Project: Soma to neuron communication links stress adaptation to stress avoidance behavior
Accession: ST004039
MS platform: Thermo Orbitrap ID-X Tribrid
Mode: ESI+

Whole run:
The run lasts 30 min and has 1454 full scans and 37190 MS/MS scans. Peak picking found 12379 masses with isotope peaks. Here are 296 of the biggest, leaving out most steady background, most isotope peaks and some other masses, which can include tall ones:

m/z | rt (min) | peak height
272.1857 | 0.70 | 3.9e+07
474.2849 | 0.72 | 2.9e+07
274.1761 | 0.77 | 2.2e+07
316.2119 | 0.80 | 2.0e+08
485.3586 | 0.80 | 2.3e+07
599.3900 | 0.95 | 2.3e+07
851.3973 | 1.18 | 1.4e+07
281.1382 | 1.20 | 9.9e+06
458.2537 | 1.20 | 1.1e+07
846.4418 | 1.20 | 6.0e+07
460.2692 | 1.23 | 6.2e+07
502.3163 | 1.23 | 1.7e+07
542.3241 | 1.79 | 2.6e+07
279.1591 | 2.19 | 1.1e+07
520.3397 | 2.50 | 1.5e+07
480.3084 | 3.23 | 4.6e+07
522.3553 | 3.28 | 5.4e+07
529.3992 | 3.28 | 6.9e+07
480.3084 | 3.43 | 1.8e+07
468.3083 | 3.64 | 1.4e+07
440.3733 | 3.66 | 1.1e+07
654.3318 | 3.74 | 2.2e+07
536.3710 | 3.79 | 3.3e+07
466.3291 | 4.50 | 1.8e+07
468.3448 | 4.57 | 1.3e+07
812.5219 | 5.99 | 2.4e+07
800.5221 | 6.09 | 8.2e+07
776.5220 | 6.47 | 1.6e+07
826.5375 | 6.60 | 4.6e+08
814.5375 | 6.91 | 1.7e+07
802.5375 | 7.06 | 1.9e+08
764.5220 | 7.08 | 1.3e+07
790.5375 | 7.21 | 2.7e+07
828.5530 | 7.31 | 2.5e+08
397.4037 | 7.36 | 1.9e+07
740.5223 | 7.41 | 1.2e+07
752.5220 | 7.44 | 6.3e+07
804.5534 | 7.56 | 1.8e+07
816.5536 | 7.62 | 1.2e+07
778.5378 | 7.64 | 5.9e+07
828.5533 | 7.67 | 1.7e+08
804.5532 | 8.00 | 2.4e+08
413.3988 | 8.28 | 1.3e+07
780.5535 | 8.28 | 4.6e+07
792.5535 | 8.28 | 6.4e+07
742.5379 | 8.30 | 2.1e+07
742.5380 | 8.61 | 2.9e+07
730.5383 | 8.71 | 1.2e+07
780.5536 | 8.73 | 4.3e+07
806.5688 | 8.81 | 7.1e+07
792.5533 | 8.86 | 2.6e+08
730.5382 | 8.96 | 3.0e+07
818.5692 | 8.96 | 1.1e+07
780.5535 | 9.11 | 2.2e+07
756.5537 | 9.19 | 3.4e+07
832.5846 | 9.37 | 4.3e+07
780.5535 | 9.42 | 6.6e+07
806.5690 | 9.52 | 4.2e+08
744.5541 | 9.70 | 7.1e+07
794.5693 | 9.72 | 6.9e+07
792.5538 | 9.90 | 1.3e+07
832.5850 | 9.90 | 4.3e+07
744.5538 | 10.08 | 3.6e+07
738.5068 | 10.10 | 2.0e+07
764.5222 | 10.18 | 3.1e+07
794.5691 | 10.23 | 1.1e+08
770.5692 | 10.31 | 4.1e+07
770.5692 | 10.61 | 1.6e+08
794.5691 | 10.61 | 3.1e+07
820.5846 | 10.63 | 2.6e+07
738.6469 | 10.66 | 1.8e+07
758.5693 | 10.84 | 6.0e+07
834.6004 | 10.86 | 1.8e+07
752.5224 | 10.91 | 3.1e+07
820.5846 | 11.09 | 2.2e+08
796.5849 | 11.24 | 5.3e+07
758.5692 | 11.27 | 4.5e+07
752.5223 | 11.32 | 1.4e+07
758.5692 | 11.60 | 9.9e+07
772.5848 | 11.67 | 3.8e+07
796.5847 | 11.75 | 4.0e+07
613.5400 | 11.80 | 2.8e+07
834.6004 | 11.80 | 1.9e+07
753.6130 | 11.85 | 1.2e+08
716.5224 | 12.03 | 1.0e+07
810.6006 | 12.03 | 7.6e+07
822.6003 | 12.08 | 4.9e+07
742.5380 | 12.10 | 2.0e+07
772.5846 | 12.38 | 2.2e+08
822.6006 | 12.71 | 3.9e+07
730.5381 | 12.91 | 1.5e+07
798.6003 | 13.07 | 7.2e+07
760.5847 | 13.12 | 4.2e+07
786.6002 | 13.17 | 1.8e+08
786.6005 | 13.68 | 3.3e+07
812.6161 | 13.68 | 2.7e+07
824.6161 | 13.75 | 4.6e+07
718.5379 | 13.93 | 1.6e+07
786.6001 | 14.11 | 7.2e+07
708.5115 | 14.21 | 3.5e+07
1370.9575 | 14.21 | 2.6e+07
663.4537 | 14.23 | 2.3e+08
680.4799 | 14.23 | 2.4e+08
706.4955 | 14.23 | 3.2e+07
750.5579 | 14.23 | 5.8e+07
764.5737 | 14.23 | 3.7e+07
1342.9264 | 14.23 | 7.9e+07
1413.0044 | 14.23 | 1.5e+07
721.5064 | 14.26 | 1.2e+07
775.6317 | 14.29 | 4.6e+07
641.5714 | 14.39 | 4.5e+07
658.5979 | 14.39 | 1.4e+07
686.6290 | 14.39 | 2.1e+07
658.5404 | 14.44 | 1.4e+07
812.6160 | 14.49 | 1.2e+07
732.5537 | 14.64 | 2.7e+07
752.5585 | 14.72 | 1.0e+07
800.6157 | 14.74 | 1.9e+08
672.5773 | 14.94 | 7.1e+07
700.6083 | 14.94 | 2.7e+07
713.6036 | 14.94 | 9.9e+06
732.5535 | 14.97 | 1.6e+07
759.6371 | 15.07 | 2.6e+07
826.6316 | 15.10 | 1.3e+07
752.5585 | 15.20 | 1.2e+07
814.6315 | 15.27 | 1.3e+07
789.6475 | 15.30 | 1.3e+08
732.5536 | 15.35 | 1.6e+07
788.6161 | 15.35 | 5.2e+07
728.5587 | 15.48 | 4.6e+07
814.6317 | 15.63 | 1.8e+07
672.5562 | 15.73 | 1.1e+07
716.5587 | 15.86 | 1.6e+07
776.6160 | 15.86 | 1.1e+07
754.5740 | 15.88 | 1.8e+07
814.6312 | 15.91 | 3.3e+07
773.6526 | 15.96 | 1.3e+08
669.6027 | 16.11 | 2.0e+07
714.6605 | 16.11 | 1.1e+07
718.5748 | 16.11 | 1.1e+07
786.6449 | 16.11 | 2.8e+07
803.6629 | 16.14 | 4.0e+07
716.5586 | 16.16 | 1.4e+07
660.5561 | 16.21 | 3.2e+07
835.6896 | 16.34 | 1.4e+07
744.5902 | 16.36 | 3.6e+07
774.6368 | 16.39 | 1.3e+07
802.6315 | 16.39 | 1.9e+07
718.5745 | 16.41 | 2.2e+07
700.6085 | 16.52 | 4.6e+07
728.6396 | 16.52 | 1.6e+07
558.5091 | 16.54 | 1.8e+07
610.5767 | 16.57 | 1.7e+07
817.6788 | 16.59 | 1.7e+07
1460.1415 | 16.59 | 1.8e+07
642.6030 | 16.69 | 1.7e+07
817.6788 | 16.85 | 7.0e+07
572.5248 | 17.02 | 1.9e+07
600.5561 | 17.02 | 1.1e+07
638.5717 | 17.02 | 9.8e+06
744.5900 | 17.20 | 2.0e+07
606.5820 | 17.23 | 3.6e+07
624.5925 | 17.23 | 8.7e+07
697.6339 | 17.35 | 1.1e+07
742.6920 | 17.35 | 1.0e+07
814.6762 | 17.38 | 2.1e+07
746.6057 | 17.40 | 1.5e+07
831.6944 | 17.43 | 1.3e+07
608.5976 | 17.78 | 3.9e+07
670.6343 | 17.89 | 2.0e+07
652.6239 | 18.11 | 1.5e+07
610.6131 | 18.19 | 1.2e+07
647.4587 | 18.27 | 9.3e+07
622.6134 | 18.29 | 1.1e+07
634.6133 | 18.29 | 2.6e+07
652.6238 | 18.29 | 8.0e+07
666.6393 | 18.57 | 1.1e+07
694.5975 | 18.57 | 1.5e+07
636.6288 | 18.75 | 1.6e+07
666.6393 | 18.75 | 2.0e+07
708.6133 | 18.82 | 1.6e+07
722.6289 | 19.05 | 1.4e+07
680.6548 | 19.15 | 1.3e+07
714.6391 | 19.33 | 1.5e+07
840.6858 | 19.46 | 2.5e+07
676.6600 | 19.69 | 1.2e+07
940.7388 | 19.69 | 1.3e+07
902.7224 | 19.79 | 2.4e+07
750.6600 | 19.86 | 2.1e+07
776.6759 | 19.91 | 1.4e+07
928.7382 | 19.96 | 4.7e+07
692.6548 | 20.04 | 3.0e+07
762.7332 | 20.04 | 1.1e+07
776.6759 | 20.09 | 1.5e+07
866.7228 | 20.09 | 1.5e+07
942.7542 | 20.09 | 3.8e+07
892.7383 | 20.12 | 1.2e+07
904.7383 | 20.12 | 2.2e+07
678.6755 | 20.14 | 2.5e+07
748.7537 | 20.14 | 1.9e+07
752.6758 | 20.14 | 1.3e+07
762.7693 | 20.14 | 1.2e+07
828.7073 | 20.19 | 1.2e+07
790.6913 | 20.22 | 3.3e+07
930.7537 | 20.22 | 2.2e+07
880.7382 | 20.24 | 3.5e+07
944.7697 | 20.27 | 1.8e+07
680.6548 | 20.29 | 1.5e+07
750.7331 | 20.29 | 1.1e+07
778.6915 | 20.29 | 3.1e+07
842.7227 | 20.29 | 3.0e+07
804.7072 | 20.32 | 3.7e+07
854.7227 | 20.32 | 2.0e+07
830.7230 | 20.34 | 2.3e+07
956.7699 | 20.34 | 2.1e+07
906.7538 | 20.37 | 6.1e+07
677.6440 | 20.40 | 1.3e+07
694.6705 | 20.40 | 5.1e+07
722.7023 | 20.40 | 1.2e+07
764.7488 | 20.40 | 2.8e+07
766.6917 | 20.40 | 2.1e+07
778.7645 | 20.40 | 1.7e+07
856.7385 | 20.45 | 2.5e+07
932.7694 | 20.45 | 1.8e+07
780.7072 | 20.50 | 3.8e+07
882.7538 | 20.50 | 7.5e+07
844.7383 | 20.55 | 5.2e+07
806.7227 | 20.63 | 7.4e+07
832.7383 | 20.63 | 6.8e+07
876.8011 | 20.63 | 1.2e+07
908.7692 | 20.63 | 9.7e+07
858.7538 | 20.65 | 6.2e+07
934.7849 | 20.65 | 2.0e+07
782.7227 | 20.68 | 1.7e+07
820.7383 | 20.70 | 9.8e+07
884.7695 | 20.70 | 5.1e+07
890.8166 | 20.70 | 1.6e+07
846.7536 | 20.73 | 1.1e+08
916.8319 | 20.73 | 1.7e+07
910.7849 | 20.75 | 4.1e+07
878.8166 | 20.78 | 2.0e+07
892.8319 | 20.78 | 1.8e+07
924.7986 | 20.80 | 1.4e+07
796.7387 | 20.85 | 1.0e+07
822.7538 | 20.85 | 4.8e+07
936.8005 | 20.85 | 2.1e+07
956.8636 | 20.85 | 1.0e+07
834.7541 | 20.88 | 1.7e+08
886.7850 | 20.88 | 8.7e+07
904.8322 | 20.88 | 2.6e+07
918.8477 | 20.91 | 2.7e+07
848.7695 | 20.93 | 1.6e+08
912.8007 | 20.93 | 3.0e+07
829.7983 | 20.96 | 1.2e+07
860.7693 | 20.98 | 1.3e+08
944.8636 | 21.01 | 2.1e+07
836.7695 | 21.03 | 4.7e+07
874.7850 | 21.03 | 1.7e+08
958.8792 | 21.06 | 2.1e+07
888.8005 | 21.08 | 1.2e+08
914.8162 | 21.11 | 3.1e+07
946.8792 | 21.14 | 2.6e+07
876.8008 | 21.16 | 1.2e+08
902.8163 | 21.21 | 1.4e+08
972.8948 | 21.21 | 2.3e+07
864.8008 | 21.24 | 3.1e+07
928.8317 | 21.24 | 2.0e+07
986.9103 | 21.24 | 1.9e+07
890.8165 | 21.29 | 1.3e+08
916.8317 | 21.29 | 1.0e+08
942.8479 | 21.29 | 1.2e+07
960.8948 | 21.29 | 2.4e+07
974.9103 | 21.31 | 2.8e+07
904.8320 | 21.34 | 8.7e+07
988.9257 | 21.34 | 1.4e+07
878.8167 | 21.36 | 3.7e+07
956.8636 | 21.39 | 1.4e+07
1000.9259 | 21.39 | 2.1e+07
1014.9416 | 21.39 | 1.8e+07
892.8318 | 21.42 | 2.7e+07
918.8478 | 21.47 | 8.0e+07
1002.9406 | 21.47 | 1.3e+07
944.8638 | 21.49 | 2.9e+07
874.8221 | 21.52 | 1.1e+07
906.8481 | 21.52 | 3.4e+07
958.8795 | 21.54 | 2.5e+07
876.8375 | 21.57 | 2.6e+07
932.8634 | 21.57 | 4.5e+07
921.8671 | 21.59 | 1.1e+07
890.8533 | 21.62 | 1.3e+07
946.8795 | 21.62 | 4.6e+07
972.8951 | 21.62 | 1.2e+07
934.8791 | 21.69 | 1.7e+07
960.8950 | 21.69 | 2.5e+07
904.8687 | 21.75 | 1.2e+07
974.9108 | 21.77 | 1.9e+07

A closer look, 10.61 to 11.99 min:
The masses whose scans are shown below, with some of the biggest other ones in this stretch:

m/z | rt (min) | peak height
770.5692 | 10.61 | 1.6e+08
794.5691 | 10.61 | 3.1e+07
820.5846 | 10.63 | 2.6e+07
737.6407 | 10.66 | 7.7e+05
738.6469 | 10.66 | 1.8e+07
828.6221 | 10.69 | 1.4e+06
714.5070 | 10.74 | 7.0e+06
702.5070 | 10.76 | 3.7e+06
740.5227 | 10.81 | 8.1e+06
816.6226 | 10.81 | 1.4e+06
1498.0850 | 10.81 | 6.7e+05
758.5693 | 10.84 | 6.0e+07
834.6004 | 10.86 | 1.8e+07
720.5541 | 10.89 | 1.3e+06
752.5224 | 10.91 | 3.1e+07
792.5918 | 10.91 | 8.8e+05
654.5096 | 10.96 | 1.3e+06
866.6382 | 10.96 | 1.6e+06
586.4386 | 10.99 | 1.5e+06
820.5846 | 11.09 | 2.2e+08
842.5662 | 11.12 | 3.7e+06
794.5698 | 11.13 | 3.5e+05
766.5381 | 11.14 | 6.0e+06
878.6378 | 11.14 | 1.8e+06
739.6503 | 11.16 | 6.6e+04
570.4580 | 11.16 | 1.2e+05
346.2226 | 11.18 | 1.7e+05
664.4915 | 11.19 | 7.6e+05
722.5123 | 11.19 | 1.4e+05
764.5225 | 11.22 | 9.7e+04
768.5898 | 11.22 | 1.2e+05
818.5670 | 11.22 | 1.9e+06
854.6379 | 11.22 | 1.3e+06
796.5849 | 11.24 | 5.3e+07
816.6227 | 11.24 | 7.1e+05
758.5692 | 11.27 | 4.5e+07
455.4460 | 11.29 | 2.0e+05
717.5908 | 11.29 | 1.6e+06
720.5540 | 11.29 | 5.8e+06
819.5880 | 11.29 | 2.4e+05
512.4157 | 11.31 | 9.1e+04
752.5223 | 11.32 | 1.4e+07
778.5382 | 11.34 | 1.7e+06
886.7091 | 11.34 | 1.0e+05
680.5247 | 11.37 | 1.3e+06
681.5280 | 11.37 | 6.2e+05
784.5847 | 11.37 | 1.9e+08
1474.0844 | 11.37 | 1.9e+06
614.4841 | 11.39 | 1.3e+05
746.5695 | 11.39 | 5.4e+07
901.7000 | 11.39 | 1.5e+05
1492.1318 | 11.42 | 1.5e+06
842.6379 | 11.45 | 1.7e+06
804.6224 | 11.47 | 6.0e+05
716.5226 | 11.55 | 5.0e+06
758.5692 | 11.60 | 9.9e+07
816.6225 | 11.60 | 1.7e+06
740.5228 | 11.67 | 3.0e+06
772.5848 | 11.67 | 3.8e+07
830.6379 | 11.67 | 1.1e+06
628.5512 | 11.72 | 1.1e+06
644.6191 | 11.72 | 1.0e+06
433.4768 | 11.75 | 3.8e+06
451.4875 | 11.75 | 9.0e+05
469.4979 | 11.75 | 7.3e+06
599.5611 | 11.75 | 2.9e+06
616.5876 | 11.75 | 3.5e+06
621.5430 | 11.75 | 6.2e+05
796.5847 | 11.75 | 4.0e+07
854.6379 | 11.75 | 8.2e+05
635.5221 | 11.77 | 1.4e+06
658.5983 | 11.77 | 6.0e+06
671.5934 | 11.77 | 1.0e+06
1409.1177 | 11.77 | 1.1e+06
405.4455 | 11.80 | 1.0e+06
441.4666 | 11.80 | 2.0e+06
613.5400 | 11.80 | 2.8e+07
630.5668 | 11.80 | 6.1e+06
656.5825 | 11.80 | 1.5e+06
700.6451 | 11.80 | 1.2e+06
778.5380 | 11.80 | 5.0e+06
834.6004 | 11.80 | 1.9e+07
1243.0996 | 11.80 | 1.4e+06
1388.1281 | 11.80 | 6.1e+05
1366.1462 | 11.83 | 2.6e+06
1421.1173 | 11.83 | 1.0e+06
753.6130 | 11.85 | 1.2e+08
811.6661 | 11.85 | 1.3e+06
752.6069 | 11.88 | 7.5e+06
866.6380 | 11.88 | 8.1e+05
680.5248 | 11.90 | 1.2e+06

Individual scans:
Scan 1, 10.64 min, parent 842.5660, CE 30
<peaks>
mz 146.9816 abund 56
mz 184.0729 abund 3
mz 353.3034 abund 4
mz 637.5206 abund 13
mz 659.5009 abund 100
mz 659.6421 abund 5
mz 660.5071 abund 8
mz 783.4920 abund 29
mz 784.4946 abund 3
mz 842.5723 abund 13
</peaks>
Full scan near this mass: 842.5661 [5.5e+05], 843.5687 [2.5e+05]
C47H82NNaO8P+; most likely C47H82NO8P as [M+Na]+. No structure assigned. Confidence 0.97. Class: Glycerophospholipids.
Fragment ions:
146.9816 C2H5NaO4P+
637.5206 C45H67NO+•
783.4920 C44H73NaO8P+ (loss of C3H9N)
842.5723 C47H82NNaO8P+ precursor

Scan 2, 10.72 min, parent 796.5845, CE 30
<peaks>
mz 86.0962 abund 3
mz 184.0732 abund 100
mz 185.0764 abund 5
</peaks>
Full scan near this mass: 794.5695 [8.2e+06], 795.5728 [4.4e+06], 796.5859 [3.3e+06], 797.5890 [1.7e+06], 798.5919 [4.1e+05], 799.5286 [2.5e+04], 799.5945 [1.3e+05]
Composition C45H83NO8P+; not identified further. Confidence 1.00. Class: Glycerophospholipids.
Fragment ions:
184.0732 C5H15NO4P+

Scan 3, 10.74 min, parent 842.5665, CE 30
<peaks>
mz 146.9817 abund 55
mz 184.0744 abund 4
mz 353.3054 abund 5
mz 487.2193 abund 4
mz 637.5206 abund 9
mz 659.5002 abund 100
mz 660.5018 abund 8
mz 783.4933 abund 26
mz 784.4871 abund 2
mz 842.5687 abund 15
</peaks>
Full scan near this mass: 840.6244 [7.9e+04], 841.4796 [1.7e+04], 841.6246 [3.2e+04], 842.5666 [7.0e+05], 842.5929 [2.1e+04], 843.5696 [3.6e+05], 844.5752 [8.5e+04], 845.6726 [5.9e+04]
C47H82NNaO8P+; most likely C47H82NO8P as [M+Na]+. No structure assigned. Confidence 0.97. Class: Glycerophospholipids.
Fragment ions:
146.9817 C2H5NaO4P+
353.3054 C22H41O3+
783.4933 C44H73NaO8P+ (loss of C3H9N)
842.5687 C47H82NNaO8P+ precursor

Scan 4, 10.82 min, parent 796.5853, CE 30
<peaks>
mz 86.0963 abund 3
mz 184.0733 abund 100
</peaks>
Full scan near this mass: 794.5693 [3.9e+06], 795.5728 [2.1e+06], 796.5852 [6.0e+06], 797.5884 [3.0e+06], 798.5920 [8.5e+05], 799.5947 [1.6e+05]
Tentative composition C45H83NO8P+.
Fragment ions:
184.0733 C5H15NO4P+

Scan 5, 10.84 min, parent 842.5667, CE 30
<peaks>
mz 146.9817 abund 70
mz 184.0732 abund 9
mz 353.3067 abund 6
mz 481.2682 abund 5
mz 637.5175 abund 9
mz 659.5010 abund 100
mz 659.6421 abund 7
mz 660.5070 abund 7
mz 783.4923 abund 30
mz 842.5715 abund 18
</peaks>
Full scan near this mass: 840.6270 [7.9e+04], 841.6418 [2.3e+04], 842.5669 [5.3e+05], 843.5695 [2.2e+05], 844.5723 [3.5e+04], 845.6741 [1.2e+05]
C47H82NNaO8P+; most likely C47H82NO8P as [M+Na]+. No structure assigned. Confidence 0.97. Class: Glycerophospholipids.
Fragment ions:
146.9817 C2H5NaO4P+
481.2682 C24H43NaO6P+
637.5175 C42H69O4+
783.4923 C44H73NaO8P+ (loss of C3H9N)
842.5715 C47H82NNaO8P+ precursor

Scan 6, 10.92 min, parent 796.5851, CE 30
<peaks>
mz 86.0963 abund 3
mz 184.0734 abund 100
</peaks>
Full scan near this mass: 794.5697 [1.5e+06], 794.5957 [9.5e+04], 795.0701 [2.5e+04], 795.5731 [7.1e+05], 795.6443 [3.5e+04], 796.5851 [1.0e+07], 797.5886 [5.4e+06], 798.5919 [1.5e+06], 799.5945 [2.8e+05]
Tentative composition C45H83NO8P+.
Fragment ions:
184.0734 C5H15NO4P+

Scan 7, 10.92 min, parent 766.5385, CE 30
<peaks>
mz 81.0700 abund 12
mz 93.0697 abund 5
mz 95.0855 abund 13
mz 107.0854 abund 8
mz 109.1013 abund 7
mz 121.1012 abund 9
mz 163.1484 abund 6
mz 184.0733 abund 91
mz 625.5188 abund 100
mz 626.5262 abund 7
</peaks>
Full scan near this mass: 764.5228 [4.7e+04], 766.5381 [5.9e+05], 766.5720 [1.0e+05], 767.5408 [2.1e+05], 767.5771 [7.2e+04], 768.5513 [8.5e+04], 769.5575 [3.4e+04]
Composition C43H77NO8P+; not identified further. Confidence 1.00. Class: Glycerophospholipids.
Fragment ions:
81.0700 C6H9+
93.0697 C7H9+
95.0855 C7H11+
107.0854 C8H11+
109.1013 C8H13+
121.1012 C9H13+
163.1484 C12H19+
184.0733 C5H15NO4P+
625.5188 C41H69O4+ (loss of C2H8NO4P)
626.5262 C37H73NO4P+ (loss of C6H4O4)

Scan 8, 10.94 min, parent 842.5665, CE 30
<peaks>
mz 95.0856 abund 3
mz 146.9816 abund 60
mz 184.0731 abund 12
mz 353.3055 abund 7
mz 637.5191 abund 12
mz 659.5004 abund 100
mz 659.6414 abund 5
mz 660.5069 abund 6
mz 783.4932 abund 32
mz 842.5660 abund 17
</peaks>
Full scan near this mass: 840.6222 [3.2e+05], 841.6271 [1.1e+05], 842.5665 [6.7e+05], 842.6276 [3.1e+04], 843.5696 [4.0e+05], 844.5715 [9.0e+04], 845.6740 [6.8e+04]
C47H82NNaO8P+; most likely C47H82NO8P as [M+Na]+. No structure assigned. Confidence 0.96. Class: Glycerophospholipids.
Fragment ions:
146.9816 C2H5NaO4P+
637.5191 C42H69O4+
660.5069 C38H72NNaO4P+ (loss of C9H10O4)
783.4932 C44H73NaO8P+ (loss of C3H9N)
842.5660 C47H82NNaO8P+ precursor

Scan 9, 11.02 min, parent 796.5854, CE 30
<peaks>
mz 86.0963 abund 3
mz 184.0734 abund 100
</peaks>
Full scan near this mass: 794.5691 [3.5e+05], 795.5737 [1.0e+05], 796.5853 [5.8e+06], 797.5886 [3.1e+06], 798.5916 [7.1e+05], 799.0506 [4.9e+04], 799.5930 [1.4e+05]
Tentative composition C45H83NO8P+.
Fragment ions:
184.0734 C5H15NO4P+

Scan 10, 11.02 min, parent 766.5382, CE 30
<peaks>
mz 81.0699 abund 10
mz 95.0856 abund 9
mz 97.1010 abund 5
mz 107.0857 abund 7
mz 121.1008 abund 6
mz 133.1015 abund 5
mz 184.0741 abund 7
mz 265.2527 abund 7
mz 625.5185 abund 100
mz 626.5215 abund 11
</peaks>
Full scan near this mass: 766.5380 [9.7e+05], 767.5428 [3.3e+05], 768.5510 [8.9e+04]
Composition C43H77NO8P+; not identified further. Confidence 0.99. Class: Glycerophospholipids.
Fragment ions:
81.0699 C6H9+
95.0856 C7H11+
97.1010 C7H13+
107.0857 C8H11+
121.1008 C9H13+
133.1015 C10H13+
265.2527 C18H33O+
625.5185 C41H69O4+ (loss of C2H8NO4P)

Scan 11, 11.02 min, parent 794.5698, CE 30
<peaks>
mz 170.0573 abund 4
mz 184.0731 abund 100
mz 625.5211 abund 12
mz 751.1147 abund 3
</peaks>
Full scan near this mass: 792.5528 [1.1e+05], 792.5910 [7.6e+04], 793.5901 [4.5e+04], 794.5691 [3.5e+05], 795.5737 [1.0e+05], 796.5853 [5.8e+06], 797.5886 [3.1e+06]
C45H81NO8P+; most likely C45H80NO8P as [M+H]+. No structure assigned. Confidence 0.98. Class: Glycerophospholipids.
Fragment ions:
184.0731 C5H15NO4P+
625.5211 C44H67NO+•

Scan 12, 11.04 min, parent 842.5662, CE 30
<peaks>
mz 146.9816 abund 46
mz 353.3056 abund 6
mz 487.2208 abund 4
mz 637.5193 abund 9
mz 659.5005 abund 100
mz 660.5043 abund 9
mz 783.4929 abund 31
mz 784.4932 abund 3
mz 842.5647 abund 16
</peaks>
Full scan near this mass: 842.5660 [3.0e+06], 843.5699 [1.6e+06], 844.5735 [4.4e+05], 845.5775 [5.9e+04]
C47H82NNaO8P+; most likely C47H82NO8P as [M+Na]+. No structure assigned. Confidence 0.97. Class: Glycerophospholipids.
Fragment ions:
146.9816 C2H5NaO4P+
637.5193 C42H69O4+
783.4929 C44H73NaO8P+ (loss of C3H9N)
842.5647 C47H82NNaO8P+ precursor

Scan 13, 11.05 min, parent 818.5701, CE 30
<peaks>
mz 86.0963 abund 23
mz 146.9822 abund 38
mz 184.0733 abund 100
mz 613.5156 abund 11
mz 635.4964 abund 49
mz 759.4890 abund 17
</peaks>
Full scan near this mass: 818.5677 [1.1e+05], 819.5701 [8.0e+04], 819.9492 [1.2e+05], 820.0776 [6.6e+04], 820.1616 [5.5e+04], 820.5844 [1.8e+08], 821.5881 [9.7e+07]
Composition C45H82NNaO8P+; not identified further. Confidence 0.97. Class: Glycerophospholipids.
Fragment ions:
86.0963 C5H12N+
146.9822 C2H5NaO4P+
613.5156 C38H70NaO4+

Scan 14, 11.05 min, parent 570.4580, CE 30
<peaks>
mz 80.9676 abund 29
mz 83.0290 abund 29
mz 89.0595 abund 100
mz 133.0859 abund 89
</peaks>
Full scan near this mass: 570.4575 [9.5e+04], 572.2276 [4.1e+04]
C29H64NO9+; most likely C29H60O9 as [M+NH4]+. No structure assigned. A better scan would help confirm this. Confidence 0.81.
Fragment ions:
89.0595 C4H9O2+
133.0859 C6H13O3+

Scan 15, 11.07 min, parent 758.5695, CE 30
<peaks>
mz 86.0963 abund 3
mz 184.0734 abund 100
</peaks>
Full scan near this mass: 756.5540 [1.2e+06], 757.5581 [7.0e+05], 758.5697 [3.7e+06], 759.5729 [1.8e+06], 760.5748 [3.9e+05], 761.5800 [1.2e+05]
Lipid PC 34:2 (C42H80NO8P, [M+H]+); chains and positions are not fixed. Confidence 0.99.
Fragment ions:
184.0734 C5H15NO4P+

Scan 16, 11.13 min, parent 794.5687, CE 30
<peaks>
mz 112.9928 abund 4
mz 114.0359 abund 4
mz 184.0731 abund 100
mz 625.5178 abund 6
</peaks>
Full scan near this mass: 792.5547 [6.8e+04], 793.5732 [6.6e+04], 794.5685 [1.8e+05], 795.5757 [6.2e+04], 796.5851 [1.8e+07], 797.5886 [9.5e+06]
C45H81NO8P+; most likely C45H80NO8P as [M+H]+. No structure assigned. Confidence 0.73. Class: Glycerophospholipids.
Fragment ions:
184.0731 C5H15NO4P+
625.5178 C41H69O4+ (loss of C4H12NO4P)

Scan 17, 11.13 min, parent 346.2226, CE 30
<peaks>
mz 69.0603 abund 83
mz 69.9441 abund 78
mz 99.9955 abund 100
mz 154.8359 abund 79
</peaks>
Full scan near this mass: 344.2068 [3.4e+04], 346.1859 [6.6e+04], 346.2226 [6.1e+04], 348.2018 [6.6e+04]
Tentative composition C17H32NO6+. A better scan would help confirm this. Some main peaks are unassigned, so the spectrum may be mixed. The spectrum may be mixed.

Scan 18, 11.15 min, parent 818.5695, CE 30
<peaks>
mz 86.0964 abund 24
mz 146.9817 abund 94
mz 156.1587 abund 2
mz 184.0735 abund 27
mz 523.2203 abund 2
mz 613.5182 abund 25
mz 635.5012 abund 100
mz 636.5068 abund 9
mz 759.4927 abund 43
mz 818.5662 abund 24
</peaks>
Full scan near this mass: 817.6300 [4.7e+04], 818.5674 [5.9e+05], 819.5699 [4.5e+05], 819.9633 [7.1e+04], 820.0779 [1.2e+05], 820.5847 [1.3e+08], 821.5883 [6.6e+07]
Tentative composition C45H82NNaO8P+. Confidence 0.61. Class: Glycerophospholipids.
Fragment ions:
86.0964 C5H12N+
146.9817 C2H5NaO4P+
613.5182 C40H69O4+
759.4927 C42H73NaO8P+ (loss of C3H9N)
818.5662 C45H82NNaO8P+ precursor

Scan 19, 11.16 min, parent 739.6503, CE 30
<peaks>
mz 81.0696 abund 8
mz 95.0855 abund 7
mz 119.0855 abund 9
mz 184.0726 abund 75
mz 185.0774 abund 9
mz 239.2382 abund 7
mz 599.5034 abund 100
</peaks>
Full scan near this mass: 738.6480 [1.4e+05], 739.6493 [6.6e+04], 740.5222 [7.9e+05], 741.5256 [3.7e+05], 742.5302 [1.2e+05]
Fragments with one fitting formula: 119.0855 C9H11+, 95.0855 C7H11+, 81.0696 C6H9+. No formula scored well. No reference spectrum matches.

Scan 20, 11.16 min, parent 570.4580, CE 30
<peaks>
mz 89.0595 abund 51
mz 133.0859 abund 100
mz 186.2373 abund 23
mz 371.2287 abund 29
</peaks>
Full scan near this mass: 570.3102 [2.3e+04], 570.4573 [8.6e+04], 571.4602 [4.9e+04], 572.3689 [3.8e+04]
C29H64NO9+; most likely C29H60O9 as [M+NH4]+. No structure assigned. Confidence 0.86. Class: Organooxygen compounds. A better scan would help confirm this.
Fragment ions:
89.0595 C4H9O2+
133.0859 C6H13O3+
Candidates for C29H60O9 [M+NH4]+, with the chance of each:
29% CCCCCCCCCCCCCOCCOCCOCCOCCOCCOCCOCCOCCO
4% CC(C)CCCCCCCCCCOCCOCCOCCOCCOCCOCCOCCOCCO
3% CCCCCCCCCCCCOCC(C)OCCOCCOCCOCCOCCOCCOCCO
64% not listed

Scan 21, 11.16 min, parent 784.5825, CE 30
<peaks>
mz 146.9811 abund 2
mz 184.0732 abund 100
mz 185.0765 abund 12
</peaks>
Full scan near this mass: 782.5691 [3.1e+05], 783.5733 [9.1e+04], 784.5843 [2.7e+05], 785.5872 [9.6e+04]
Tentative composition C42H84NNaO8P+. Confidence 0.72. Class: Glycerophospholipids.

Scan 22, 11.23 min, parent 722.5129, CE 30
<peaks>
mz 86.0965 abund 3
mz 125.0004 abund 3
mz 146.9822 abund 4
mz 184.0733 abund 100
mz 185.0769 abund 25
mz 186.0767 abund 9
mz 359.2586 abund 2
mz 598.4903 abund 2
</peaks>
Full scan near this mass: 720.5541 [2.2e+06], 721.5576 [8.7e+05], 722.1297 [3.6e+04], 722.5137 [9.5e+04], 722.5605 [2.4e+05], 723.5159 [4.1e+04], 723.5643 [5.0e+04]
Composition C41H73NO7P+; not identified further. Confidence 0.99. Class: Glycerophospholipids.
Fragment ions:
184.0733 C5H15NO4P+

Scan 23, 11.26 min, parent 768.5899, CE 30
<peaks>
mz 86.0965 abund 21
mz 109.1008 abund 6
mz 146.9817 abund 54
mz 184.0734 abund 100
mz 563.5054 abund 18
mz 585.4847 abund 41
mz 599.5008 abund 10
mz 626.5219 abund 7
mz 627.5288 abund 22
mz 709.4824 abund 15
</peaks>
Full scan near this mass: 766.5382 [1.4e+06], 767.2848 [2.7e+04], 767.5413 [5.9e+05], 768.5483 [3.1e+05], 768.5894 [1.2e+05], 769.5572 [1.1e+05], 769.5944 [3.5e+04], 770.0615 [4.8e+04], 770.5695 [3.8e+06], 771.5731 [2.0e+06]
Tentative composition C44H83NO7P+. The spectrum may be mixed.

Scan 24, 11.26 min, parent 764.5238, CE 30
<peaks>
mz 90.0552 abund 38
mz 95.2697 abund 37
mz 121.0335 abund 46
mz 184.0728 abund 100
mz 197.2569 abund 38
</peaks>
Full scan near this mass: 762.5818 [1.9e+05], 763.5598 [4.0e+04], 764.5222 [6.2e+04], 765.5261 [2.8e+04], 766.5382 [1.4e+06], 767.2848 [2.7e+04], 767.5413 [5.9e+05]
Tentative composition C43H75NO8P+. A better scan would help confirm this. Confidence 0.78.
Fragment ions:
90.0552 C3H8NO2+
184.0728 C5H15NO4P+

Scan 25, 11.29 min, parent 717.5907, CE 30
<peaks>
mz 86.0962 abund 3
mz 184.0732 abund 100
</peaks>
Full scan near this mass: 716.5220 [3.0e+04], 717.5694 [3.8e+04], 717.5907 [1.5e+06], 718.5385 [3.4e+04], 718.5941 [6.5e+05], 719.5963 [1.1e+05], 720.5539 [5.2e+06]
C40H82N2O6P+; most likely C40H81N2O6P as [M+H]+. No structure assigned. Confidence 0.94. Class: Sphingolipids.
Fragment ions:
184.0732 C5H15NO4P+

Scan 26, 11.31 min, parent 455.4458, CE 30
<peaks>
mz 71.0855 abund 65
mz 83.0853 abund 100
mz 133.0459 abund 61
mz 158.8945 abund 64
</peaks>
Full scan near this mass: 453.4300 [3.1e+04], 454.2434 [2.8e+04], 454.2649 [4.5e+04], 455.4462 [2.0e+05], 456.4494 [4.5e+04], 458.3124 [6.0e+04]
Tentative composition C29H59O3+. Confidence 0.58.
Fragment ions:
71.0855 C5H11+
83.0853 C6H11+
Candidates for C29H58O3 [M+H]+, with the chance of each:
18% undecyl 12-hydroxyoctadecanoate, CCCCCCCCCCCOC(=O)CCCCCCCCCCC(O)CCCCCC
5% 3-hydroxynonacosanoic acid, CCCCCCCCCCCCCCCCCCCCCCCCCCC(O)CC(=O)O
4% 8-hydroxynonadecyl decanoate, CCCCCCCCCCCC(O)CCCCCCCOC(=O)CCCCCCCCC
73% not listed

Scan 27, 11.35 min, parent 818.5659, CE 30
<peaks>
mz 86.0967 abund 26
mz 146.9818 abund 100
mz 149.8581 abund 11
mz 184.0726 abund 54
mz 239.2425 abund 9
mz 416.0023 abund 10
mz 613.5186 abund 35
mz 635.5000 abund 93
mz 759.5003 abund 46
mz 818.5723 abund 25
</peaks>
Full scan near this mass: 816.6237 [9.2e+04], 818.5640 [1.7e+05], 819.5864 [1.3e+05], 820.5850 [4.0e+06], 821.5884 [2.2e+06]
Tentative composition C45H82NNaO8P+. Confidence 0.61. Class: Glycerophospholipids.
Fragment ions:
86.0967 C5H12N+
146.9818 C2H5NaO4P+
613.5186 C40H69O4+
818.5723 C45H82NNaO8P+ precursor

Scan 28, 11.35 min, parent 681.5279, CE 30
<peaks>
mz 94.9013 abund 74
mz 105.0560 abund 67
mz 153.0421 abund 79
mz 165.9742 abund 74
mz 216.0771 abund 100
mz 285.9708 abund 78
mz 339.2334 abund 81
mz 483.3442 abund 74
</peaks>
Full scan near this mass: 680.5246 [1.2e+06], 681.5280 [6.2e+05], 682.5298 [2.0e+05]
Tentative composition C43H70NO5+. What was isolated is the M+1 isotope of that ion.

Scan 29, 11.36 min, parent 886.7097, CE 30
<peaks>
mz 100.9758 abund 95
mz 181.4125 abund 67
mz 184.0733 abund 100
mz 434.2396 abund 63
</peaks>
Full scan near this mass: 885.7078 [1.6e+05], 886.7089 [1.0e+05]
Tentative composition C50H98N2O8P+. What was isolated is the M+1 isotope of that ion.

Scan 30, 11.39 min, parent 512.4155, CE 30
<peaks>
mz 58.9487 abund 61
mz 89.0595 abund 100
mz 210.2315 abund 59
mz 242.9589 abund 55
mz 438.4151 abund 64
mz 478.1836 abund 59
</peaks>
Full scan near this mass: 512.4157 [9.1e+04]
Tentative composition C26H58NO8+. Some main peaks are unassigned, so the spectrum may be mixed.

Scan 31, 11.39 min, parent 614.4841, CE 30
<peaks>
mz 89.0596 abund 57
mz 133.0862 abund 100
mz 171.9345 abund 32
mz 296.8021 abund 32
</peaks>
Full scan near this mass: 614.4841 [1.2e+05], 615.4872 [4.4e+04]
Tentative composition C31H68NO10+. Confidence 0.62.
Fragment ions:
89.0596 C4H9O2+
133.0862 C6H13O3+
Candidates for C31H64O10 [M+NH4]+, with the chance of each:
18% CCCCCCCCCCCCCOCCOCCOCCOCCOCCOCCOCCOCCOCCO
82% not listed

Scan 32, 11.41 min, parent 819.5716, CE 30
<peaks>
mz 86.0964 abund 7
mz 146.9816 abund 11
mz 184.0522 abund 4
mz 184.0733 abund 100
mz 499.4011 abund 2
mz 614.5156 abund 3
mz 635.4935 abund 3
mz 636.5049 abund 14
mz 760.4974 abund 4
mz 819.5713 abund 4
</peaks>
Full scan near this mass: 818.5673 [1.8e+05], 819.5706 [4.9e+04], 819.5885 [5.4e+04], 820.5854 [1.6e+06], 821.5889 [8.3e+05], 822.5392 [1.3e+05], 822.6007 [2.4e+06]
Tentative composition C45H82NNaO8P+. What was isolated is the M+1 isotope of that ion. Confidence 0.72. The spectrum may be mixed.

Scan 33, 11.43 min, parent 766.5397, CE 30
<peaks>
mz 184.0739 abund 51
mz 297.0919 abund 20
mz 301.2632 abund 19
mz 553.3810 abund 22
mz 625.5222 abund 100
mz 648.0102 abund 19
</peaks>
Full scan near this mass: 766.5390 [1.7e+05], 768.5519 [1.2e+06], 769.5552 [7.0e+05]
Tentative composition C43H77NO8P+. A better scan would help confirm this.

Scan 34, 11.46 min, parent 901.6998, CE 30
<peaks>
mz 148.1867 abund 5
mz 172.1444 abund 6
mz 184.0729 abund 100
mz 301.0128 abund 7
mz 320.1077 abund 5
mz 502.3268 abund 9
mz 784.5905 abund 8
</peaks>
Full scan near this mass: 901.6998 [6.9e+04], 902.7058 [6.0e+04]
Likely the lipid PC 42:3;O (C50H94NO9P, [M+NH4]+). Confidence 0.72.
Fragment ions:
184.0729 C5H15NO4P+

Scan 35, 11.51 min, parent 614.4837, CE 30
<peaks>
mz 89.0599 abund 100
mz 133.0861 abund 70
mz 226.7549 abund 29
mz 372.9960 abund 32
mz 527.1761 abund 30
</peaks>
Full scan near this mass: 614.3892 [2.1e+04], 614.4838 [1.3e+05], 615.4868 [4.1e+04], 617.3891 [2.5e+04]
C31H68NO10+; most likely C31H64O10 as [M+NH4]+. No structure assigned. Confidence 0.72. Class: Organooxygen compounds.
Fragment ions:
89.0599 C4H9O2+
133.0861 C6H13O3+
Candidates for C31H64O10 [M+NH4]+, with the chance of each:
18% CCCCCCCCCCCCCOCCOCCOCCOCCOCCOCCOCCOCCOCCO
82% not listed

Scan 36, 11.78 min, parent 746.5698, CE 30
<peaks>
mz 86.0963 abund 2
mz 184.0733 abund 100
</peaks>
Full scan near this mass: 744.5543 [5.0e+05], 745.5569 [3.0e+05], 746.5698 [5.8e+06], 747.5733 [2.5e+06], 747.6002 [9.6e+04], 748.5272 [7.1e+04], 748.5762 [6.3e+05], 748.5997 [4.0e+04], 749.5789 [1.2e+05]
C41H81NO8P+; most likely C41H80NO8P as [M+H]+. No structure assigned. Confidence 0.89. Class: Glycerophospholipids.
Fragment ions:
184.0733 C5H15NO4P+

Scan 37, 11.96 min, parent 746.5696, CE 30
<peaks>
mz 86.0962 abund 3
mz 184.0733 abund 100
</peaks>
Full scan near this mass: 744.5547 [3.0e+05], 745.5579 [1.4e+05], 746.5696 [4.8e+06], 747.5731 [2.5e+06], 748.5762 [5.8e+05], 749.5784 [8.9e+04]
C41H81NO8P+; most likely C41H80NO8P as [M+H]+. No structure assigned. Confidence 0.92. Class: Glycerophospholipids.
Fragment ions:
184.0733 C5H15NO4P+

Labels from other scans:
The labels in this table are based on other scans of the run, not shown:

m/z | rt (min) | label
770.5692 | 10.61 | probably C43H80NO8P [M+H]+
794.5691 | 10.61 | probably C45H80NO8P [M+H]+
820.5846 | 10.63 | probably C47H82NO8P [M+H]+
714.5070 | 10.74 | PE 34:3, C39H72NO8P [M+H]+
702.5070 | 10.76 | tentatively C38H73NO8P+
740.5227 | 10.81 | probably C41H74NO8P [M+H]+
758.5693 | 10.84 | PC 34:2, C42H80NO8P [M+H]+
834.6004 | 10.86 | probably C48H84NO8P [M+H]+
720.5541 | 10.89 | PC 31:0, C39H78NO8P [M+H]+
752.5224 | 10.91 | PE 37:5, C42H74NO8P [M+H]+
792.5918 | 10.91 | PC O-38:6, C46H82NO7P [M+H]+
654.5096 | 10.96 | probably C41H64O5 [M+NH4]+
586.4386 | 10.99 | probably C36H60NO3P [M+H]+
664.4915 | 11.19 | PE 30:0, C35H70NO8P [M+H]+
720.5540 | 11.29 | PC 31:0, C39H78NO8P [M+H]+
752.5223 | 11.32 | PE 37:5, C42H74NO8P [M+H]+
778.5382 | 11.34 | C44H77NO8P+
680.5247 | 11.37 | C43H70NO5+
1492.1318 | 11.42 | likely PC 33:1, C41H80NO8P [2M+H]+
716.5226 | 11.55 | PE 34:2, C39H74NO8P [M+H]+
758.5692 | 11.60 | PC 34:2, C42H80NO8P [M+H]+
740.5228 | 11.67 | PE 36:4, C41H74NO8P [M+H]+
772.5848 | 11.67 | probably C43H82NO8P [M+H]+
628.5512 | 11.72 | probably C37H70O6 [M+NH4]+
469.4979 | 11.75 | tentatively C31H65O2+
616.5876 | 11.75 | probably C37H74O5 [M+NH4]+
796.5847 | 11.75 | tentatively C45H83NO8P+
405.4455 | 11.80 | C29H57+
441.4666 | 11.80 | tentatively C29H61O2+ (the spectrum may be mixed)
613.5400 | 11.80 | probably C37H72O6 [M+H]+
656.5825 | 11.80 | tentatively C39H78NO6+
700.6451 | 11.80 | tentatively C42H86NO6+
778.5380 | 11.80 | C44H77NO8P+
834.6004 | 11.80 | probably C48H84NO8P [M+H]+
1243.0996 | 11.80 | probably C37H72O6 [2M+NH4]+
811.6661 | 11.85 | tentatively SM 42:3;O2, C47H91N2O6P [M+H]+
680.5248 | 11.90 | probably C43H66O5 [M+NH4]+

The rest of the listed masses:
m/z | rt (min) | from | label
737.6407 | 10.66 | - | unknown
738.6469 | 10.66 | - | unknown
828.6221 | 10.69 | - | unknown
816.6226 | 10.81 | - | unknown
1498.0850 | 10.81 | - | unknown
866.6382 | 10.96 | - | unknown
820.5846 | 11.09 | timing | probably [M+H]+ of the molecule that gives 842.5662 (C47H82NO8P)
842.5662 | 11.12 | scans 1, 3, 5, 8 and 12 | probably C47H82NO8P [M+Na]+
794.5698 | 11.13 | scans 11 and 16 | probably C45H80NO8P [M+H]+
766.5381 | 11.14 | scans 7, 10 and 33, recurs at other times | C43H77NO8P+ (perhaps background, or a peak's tail)
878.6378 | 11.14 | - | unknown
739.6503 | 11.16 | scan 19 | unknown
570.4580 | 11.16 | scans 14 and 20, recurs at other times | probably C29H60O9 [M+NH4]+ (perhaps background, or a peak's tail)
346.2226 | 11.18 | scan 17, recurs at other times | tentatively C17H32NO6+ (the spectrum may be mixed) (perhaps background, or a peak's tail)
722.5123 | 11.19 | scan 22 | C41H73NO7P+
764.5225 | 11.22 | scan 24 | tentatively C43H75NO8P+
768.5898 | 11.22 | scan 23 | tentatively C44H83NO7P+ (the spectrum may be mixed)
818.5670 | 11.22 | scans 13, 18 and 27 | C45H82NNaO8P+
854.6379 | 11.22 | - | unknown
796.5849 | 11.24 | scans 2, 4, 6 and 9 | C45H83NO8P+
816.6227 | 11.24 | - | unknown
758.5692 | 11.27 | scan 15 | PC 34:2, C42H80NO8P [M+H]+
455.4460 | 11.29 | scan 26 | tentatively C29H59O3+
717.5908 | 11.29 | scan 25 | probably C40H81N2O6P [M+H]+
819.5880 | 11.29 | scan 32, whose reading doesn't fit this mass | unknown
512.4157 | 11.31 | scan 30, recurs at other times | tentatively C26H58NO8+ (the spectrum may be mixed) (perhaps background, or a peak's tail)
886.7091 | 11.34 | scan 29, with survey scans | probably an isotope peak of 885.7071
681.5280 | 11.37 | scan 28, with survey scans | probably an isotope peak of 680.5247
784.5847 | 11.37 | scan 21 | tentatively C42H84NNaO8P+
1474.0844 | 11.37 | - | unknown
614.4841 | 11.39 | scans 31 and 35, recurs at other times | probably C31H64O10 [M+NH4]+ (perhaps background, or a peak's tail)
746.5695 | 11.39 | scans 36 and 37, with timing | probably [M+H]+ of the molecule that gives 1492.1318 (likely PC 33:1)
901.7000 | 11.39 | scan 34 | likely PC 42:3;O, C50H94NO9P [M+NH4]+
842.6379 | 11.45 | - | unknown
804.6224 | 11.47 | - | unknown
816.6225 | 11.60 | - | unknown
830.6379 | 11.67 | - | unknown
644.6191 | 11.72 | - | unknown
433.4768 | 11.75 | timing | probably [M+H-2H2O]+ of the molecule that gives 469.4979 (tentatively C31H64O2)
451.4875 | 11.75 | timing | probably [M+H-H2O]+ of the molecule that gives 469.4979 (tentatively C31H64O2)
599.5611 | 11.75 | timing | probably [M+H]+ of the molecule that gives 616.5876 (C37H74O5)
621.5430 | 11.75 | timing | probably [M+Na]+ of the molecule that gives 616.5876 (C37H74O5)
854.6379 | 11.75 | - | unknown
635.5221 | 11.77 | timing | probably [M+Na]+ of the molecule that gives 613.5400 (C37H72O6)
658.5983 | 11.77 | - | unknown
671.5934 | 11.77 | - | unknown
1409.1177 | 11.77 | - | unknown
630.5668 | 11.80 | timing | probably [M+NH4]+ of the molecule that gives 613.5400 (C37H72O6)
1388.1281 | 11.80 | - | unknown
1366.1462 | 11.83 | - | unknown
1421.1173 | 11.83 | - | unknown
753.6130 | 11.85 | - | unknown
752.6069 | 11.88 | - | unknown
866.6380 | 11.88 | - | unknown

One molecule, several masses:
- At 11.12 min, 2 masses probably come from one molecule, C47H82NO8P: 842.5662 [M+Na]+ and 820.5846 [M+H]+.
- At 11.42 min, 2 masses probably come from one molecule, likely PC 33:1 (C41H80NO8P): 1492.1318 [2M+H]+ and 746.5695 [M+H]+.
- At 11.75 min, 3 masses probably come from one molecule, C37H74O5: 616.5876 [M+NH4]+, 599.5611 [M+H]+ and 621.5430 [M+Na]+.
- At 11.75 min, 3 masses probably come from one molecule, C31H64O2: 469.4979 [M+H]+, 451.4875 [M+H-H2O]+ and 433.4768 [M+H-2H2O]+.
- At 11.80 min, 3 masses probably come from one molecule, C37H72O6: 613.5400 [M+H]+, 635.5221 [M+Na]+ and 630.5668 [M+NH4]+.